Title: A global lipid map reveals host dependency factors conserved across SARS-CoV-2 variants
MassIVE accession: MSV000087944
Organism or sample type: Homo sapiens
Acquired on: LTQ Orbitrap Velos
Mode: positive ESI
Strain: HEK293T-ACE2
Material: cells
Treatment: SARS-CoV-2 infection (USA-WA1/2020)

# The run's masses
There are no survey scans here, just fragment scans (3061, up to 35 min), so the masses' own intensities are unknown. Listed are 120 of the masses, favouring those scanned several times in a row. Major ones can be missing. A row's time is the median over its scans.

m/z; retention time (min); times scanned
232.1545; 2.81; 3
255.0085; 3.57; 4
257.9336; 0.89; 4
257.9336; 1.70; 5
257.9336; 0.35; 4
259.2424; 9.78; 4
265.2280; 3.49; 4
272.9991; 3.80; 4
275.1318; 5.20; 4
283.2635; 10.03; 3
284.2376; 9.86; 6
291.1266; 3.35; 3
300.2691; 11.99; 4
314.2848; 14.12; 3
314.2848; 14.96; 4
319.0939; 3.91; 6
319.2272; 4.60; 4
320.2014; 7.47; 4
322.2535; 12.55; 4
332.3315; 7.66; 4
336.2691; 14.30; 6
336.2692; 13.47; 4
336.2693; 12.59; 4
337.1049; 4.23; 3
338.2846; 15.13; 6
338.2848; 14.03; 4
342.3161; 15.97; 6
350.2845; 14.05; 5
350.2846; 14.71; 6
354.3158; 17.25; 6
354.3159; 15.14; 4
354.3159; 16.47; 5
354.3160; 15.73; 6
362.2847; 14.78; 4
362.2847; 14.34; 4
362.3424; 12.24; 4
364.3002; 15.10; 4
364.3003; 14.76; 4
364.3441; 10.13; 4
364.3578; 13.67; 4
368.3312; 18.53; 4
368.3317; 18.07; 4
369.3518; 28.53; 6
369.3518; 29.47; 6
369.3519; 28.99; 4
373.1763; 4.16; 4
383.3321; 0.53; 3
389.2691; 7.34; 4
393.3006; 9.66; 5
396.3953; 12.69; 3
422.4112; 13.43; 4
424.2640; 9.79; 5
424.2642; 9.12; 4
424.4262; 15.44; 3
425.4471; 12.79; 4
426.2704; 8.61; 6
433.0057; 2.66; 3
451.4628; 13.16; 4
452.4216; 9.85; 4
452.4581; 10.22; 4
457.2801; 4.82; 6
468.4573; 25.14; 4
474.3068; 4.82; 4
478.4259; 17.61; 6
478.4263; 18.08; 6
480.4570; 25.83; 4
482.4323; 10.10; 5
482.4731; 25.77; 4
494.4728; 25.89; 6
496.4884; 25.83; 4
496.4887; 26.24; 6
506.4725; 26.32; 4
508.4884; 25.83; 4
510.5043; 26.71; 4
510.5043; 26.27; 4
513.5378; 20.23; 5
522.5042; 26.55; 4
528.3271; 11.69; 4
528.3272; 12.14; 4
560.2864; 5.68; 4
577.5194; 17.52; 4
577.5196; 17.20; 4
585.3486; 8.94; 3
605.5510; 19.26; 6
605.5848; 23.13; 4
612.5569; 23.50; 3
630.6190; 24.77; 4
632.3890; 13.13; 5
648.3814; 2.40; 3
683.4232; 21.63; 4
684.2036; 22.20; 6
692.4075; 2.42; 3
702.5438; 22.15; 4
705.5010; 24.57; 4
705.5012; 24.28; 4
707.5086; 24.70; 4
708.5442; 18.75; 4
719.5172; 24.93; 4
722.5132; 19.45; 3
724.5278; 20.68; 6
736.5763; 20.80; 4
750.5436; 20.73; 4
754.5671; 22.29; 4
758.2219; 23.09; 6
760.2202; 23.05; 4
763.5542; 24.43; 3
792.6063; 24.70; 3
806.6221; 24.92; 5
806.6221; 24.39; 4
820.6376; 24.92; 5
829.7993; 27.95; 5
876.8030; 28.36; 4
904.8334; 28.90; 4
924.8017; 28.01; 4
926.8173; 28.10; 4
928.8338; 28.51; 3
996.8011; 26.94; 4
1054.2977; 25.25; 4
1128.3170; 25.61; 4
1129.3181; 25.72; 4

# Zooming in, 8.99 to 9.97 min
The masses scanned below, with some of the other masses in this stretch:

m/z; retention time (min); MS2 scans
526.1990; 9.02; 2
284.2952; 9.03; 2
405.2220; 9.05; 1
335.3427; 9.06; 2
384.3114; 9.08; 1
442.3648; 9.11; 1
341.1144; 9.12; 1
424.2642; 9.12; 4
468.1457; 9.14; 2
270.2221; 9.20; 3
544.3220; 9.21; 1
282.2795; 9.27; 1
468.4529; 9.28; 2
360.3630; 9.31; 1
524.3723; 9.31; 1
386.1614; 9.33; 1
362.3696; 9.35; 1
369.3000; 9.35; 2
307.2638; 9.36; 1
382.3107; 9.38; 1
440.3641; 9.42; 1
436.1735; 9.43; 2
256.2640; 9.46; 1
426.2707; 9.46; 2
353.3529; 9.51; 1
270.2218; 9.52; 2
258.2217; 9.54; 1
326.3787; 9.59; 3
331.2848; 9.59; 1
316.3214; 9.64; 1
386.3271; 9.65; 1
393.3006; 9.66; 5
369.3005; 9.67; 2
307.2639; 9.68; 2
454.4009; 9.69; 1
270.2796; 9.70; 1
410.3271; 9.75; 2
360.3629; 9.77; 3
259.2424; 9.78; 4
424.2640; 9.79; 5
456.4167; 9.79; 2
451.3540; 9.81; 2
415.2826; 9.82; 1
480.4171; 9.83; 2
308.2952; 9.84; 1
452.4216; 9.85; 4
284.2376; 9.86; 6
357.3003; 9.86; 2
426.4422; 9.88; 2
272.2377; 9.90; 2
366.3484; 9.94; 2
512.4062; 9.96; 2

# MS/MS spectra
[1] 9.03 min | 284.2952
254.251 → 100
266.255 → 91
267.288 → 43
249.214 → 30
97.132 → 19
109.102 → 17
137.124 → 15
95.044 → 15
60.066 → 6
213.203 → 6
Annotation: Ion formula probably C18H38NO+. Some main peaks are unassigned, so the spectrum may be mixed.

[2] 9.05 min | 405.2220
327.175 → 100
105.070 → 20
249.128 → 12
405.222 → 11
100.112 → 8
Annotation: Ion formula probably C30H29O+. (p = 0.67).
Peaks:
- 105.070: C8H9+
- 249.128: C18H17O+ (C12H12 lost)
- 327.175: C24H23O+ (C6H6 lost)
- 405.222: C30H29O+ (precursor)

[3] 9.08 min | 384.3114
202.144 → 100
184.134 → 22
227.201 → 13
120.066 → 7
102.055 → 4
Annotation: Composition C22H42NO4+; not identified further. (p = 0.98).
Peaks:
- 102.055: C4H8NO2+
- 120.066: C4H10NO3+
- 184.134: C10H18NO2+
- 202.144: C10H20NO3+ (C12H22O lost)
- 227.201: C14H27O2+ (C8H15NO2 lost)

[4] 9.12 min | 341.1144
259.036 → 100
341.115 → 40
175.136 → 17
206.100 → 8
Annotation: C19H21N2S2+; most likely C19H20N2S2 as [M+H]+. No structure assigned. (p = 0.98).
Structure candidates for C19H20N2S2 [M+H]+, most likely first:
- c1ccc2sc(Sc3ccc(NC4CCCCC4)cc3)nc2c1 (in silico) (0.16)
- not listed (0.84)
Peaks:
- 175.136: C12H17N+•
- 206.100: C12H16NS+ (C7H5NS lost)
- 259.036: C13H11N2S2+ (C6H10 lost)
- 341.115: C19H21N2S2+ (precursor)

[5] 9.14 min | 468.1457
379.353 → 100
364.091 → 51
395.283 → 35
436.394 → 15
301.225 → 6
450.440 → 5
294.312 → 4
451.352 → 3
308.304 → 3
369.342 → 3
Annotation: Ion formula probably C22H28Cl2N3O4+. This scan alone may not settle the call. Some main peaks are unassigned, so the spectrum may be mixed.

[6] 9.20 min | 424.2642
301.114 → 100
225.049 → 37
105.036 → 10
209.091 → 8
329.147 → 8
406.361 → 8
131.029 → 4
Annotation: Composition C30H34NO+; not identified further. This scan alone may not settle the call. Some main peaks are unassigned, so the spectrum may be mixed.

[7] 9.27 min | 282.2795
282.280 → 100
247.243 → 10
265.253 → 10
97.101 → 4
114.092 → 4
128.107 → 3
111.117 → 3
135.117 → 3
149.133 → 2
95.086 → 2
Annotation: Tentatively the lipid FA 18:1 amide (C18H35NO, [M+H]+). (p = 0.61).
Peaks:
- 95.086: C7H11+ (C11H25NO lost)
- 97.101: C7H13+ (C11H23NO lost)
- 111.117: C8H15+ (C10H21NO lost)
- 114.092: C6H12NO+ (C12H24 lost)
- 128.107: C7H14NO+ (C11H22 lost)
- 135.117: C10H15+
- 149.133: C11H17+
- 247.243: C18H31+ (H2O + NH3 lost)
- 265.253: C18H33O+ (NH3 lost)
- 282.280: C18H36NO+ (precursor)

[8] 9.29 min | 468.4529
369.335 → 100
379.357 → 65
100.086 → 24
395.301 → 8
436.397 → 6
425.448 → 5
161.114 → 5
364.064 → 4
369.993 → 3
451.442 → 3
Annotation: Tentative formulas, best first: C28H58N3O2+, score 0.28.

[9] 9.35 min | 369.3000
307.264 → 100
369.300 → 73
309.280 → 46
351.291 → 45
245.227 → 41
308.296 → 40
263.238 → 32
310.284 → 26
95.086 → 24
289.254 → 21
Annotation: Composition C22H41O4+; not identified further. (p = 0.99).
Structure candidates for C22H40O4 [M+H]+, most likely first:
- 2-(2-hydroxyethoxy)ethyl (9Z,12Z)-octadeca-9,12-dienoate, CCCCCC=CCC=CCCCCCCCC(=O)OCCOCCO (0.24)
- not listed (0.76)
Peaks:
- 95.086: C7H11+
- 263.238: C18H31O+ (C4H10O3 lost)
- 289.254: C20H33O+
- 307.264: C20H35O2+ (C2H6O2 lost)
- 309.280: C20H37O2+ (C2H4O2 lost)
- 351.291: C22H39O3+ (H2O lost)
- 369.300: C22H41O4+ (precursor)

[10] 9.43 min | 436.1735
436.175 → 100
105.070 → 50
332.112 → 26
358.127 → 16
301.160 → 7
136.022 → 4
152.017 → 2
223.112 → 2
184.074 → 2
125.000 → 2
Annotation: Precursor loses C6H6 to 358.127. Small ions: 105.070 C8H9+.

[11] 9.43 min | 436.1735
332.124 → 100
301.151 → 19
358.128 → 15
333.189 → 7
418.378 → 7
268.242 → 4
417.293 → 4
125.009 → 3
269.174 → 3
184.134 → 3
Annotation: Ion formula probably C23H27NNaO6+. (p = 0.65).
Peaks:
- 332.124: C16H21NaO6+•
- 358.128: C17H21NNaO6+ (C6H6 lost)

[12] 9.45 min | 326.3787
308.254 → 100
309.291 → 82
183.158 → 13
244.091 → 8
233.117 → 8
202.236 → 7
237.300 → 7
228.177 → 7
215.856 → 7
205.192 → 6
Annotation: Ion formula probably C22H48N+. Some main peaks are unassigned, so the spectrum may be mixed.

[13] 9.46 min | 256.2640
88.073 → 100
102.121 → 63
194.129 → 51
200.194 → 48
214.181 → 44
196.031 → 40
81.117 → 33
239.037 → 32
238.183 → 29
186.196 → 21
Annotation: Ion formula probably C16H34NO+. Some main peaks are unassigned, so the spectrum may be mixed.

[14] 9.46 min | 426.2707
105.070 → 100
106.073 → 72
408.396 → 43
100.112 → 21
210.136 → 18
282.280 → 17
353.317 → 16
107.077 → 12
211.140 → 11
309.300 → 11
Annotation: Small ions: 105.070 C8H9+, 100.112 C6H14N+.

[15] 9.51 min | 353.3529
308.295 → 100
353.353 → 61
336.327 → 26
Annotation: C22H45N2O+; most likely C22H44N2O as [M+H]+. No structure assigned. (p = 0.98).
Structure candidates for C22H44N2O [M+H]+, most likely first:
- N-[2-(dimethylamino)ethyl]octadec-9-enamide, CCCCCCCCC=CCCCCCCCC(=O)NCCN(C)C (0.10)
- not listed (0.90)
Peaks:
- 308.295: C20H38NO+ (C2H7N lost)
- 336.327: C22H42NO+ (NH3 lost)
- 353.353: C22H45N2O+ (precursor)

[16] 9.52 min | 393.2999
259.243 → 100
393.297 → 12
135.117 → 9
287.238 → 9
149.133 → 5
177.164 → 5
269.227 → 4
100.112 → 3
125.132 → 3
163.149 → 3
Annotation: C24H41O4+; most likely C24H40O4 as [M+H]+. No structure assigned. (p = 0.84). Likely class: Prenol lipids.
Peaks:
- 135.117: C10H15+
- 149.133: C11H17+
- 177.164: C13H21+
- 259.243: C19H31+ (C5H10O4 lost)
- 287.238: C20H31O+ (C4H10O3 lost)
- 393.297: C24H41O4+ (precursor)

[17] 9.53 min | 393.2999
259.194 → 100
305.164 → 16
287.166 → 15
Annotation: C24H41O4+; most likely C24H40O4 as [M+H]+. No structure assigned. Some main peaks are unassigned, so the spectrum may be mixed.

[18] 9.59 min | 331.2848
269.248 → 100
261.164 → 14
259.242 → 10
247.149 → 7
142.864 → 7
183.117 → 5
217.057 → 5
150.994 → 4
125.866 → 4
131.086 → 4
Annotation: Composition C19H39O4+; not identified further. (p = 0.91).
Structure candidates for C19H38O4 [M+H]+, most likely first:
- 2-(2-hydroxyethoxy)ethyl pentadecanoate, CCCCCCCCCCCCCCC(=O)OCCOCCO (0.17)
- not listed (0.83)
Peaks:
- 131.086: C10H11+
- 259.242: C19H31+
- 269.248: C17H33O2+ (C2H6O2 lost)

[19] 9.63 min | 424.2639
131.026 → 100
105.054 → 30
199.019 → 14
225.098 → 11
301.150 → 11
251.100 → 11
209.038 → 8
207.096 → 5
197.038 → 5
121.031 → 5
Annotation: Composition C30H34NO+; not identified further. This scan alone may not settle the call. Some main peaks are unassigned, so the spectrum may be mixed.

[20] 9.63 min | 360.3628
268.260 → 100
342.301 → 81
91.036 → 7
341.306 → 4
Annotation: Ion formula probably C25H46N+. Some main peaks are unassigned, so the spectrum may be mixed.

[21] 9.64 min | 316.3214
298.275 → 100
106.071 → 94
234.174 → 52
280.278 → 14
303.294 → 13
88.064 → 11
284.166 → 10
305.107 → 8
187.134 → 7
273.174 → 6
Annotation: Ion formula probably C19H42NO2+. Some main peaks are unassigned, so the spectrum may be mixed.

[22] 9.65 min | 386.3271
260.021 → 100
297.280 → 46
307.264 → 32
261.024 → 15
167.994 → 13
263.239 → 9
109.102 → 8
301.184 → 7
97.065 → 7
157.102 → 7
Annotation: Ion formula probably C22H44NO4+. This scan alone may not settle the call.

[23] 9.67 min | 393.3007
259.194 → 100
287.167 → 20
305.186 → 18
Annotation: Ion formula probably C24H41O4+. Some main peaks are unassigned, so the spectrum may be mixed.

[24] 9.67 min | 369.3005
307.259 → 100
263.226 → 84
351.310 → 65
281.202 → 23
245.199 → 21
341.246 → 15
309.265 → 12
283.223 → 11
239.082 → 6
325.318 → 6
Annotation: Composition C22H41O4+; not identified further. This scan alone may not settle the call. Some main peaks are unassigned, so the spectrum may be mixed.

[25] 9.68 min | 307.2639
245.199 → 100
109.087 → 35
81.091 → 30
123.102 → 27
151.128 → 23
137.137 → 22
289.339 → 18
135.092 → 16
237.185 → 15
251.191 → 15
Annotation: Composition C20H35O2+; not identified further. This scan alone may not settle the call. Some main peaks are unassigned, so the spectrum may be mixed.

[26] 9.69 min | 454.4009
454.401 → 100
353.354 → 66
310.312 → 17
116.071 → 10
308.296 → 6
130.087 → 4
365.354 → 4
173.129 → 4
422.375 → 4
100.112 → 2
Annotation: Ion formula probably C26H52N3O3+. (p = 0.79).
Peaks:
- 116.071: C5H10NO2+
- 130.087: C6H12NO2+
- 173.129: C8H17N2O2+
- 308.296: C20H38NO+ (C6H14N2O2 lost)
- 310.312: C20H40NO+ (C6H12N2O2 lost)
- 353.354: C22H45N2O+ (C4H7NO2 lost)
- 365.354: C23H45N2O+ (C3H7NO2 lost)
- 422.375: C25H48N3O2+ (CH4O lost)
- 454.401: C26H52N3O3+ (precursor)

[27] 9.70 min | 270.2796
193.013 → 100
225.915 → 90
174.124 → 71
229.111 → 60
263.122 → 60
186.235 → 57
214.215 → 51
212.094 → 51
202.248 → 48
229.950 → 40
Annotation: Ion formula probably C17H36NO+. This scan alone may not settle the call. Some main peaks are unassigned, so the spectrum may be mixed.

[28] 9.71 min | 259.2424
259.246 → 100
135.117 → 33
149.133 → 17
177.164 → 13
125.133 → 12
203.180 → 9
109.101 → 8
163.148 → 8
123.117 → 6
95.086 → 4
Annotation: Composition C19H31+; not identified further. (p = 1.00).
Peaks:
- 95.086: C7H11+ (C12H20 lost)
- 109.101: C8H13+ (C11H18 lost)
- 123.117: C9H15+ (C10H16 lost)
- 125.133: C9H17+ (C10H14 lost)
- 135.117: C10H15+ (C9H16 lost)
- 149.133: C11H17+ (C8H14 lost)
- 163.148: C12H19+ (C7H12 lost)
- 177.164: C13H21+ (C6H10 lost)
- 203.180: C15H23+ (C4H8 lost)

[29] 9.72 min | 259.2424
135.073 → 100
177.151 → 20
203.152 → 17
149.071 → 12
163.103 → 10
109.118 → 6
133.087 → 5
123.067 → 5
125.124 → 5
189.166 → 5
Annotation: Composition C19H31+; not identified further. This scan alone may not settle the call. Some main peaks are unassigned, so the spectrum may be mixed.

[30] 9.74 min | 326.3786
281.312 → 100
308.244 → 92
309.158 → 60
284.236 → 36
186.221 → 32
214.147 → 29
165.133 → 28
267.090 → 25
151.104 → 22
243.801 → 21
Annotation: Ion formula probably C22H48N+.

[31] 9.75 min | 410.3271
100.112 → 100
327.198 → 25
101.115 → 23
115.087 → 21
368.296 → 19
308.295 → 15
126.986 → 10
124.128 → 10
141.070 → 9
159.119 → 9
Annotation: Ion formula probably C24H44NO4+. (p = 0.86).
Peaks:
- 100.112: C6H14N+
- 141.070: C11H9+
- 308.295: C20H38NO+ (C4H6O3 lost)

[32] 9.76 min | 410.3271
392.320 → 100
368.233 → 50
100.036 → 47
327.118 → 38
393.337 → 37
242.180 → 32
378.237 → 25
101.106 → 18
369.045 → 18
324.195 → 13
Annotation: Ion formula probably C24H44NO4+. Some main peaks are unassigned, so the spectrum may be mixed.

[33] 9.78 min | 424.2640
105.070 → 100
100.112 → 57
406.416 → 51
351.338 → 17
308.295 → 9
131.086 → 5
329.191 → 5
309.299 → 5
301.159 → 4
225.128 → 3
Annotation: Composition C30H34NO+; not identified further. This scan alone may not settle the call. (p = 0.94).
Peaks:
- 105.070: C8H9+
- 131.086: C10H11+
- 301.159: C22H21O+ (C8H13N lost)
- 329.191: C24H25O+ (C6H9N lost)

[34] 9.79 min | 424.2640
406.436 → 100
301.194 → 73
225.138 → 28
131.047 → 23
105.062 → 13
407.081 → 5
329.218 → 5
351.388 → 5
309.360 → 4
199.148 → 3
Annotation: Composition C30H34NO+; not identified further. This scan alone may not settle the call. Some main peaks are unassigned, so the spectrum may be mixed.

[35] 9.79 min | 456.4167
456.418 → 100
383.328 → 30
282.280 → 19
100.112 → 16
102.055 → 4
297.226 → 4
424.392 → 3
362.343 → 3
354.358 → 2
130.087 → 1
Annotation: Precursor loses CH4O to 424.392. Small ions: 102.055 C4H8NO2+, 100.112 C6H14N+. Tentative formulas, best first: C26H54N3O3+, score 0.37.

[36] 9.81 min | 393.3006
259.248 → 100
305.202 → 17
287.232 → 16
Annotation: Ion formula probably C24H41O4+. Some main peaks are unassigned, so the spectrum may be mixed.

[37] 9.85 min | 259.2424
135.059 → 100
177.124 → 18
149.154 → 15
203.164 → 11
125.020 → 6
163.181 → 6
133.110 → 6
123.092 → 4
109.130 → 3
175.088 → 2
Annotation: Composition C19H31+; not identified further. This scan alone may not settle the call. Some main peaks are unassigned, so the spectrum may be mixed.

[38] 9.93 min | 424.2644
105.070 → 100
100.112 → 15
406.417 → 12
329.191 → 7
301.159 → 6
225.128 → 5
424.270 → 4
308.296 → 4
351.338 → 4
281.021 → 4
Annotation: Composition C30H34NO+; not identified further. This scan alone may not settle the call. (p = 0.92).
Structure candidates for C30H30O [M+NH4]+, most likely first:
- 2,4,5-tris(1-phenylethyl)phenol, CC(c1ccccc1)c1cc(C(C)c2ccccc2)c(C(C)c2ccccc2)cc1O (0.18)
- 2,3,6-tris(1-phenylethyl)phenol, CC(c1ccccc1)c1ccc(C(C)c2ccccc2)c(C(C)c2ccccc2)c1O (0.11)
- 2,4,6-tris(1-phenylethyl)phenol, CC(c1ccccc1)c1cc(C(C)c2ccccc2)c(O)c(C(C)c2ccccc2)c1 (0.07)
- 2,3,5-tris(1-phenylethyl)phenol, CC(c1ccccc1)c1cc(O)c(C(C)c2ccccc2)c(C(C)c2ccccc2)c1 (0.04)
- 3,4,5-tris(1-phenylethyl)phenol, CC(c1ccccc1)c1cc(O)cc(C(C)c2ccccc2)c1C(C)c1ccccc1 (0.03)
- not listed (0.57)
Peaks:
- 105.070: C8H9+
- 225.128: C16H17O+ (C14H17N lost)
- 301.159: C22H21O+ (C8H13N lost)
- 329.191: C24H25O+ (C6H9N lost)

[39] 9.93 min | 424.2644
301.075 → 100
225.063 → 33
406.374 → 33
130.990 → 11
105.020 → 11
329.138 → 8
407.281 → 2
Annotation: Composition C30H34NO+; not identified further. This scan alone may not settle the call. Some main peaks are unassigned, so the spectrum may be mixed.

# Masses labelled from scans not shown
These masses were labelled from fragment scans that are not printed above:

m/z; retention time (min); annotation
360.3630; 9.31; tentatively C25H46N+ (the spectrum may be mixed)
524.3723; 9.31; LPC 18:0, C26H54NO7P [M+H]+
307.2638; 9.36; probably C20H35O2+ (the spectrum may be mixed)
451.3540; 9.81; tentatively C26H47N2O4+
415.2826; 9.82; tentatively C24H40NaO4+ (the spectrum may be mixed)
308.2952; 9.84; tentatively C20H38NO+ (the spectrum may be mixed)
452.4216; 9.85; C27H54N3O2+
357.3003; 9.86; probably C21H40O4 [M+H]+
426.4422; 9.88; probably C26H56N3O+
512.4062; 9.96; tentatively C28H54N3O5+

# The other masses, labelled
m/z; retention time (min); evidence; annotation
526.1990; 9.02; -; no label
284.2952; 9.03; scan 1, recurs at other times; tentatively C18H38NO+ (the spectrum may be mixed) (perhaps background, or a peak's tail)
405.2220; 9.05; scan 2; tentatively C30H29O+
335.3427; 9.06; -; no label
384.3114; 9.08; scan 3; C22H42NO4+
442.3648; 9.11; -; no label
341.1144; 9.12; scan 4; probably C19H20N2S2 [M+H]+
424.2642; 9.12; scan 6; probably C30H34NO+ (the spectrum may be mixed)
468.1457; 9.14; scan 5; tentatively C22H28Cl2N3O4+ (the spectrum may be mixed)
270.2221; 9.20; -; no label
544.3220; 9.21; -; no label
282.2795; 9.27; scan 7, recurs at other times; tentatively FA 18:1 amide, C18H35NO [M+H]+, usually a lab contaminant (perhaps background, or a peak's tail)
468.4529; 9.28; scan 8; no label
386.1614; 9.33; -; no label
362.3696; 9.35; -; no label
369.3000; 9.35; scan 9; C22H41O4+
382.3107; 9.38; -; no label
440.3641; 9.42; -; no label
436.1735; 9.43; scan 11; tentatively C23H27NNaO6+
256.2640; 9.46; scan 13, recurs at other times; tentatively C16H34NO+ (the spectrum may be mixed) (perhaps background, or a peak's tail)
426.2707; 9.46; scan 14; no label
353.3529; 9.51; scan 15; probably C22H44N2O [M+H]+
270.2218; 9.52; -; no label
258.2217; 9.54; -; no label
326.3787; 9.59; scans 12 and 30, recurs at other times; tentatively C22H48N+ (the spectrum may be mixed) (perhaps background, or a peak's tail)
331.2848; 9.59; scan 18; C19H39O4+
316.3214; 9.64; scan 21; tentatively C19H42NO2+ (the spectrum may be mixed)
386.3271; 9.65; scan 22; tentatively C22H44NO4+
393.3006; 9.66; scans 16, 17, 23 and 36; probably C24H40O4 [M+H]+
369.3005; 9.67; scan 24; probably C22H41O4+ (the spectrum may be mixed)
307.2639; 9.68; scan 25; probably C20H35O2+ (the spectrum may be mixed)
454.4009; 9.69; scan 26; tentatively C26H52N3O3+
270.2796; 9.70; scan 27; tentatively C17H36NO+ (the spectrum may be mixed)
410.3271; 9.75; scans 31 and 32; tentatively C24H44NO4+
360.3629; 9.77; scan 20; tentatively C25H46N+ (the spectrum may be mixed)
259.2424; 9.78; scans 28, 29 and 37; C19H31+
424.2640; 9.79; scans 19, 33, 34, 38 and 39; probably C30H34NO+ (the spectrum may be mixed)
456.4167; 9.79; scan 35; no label
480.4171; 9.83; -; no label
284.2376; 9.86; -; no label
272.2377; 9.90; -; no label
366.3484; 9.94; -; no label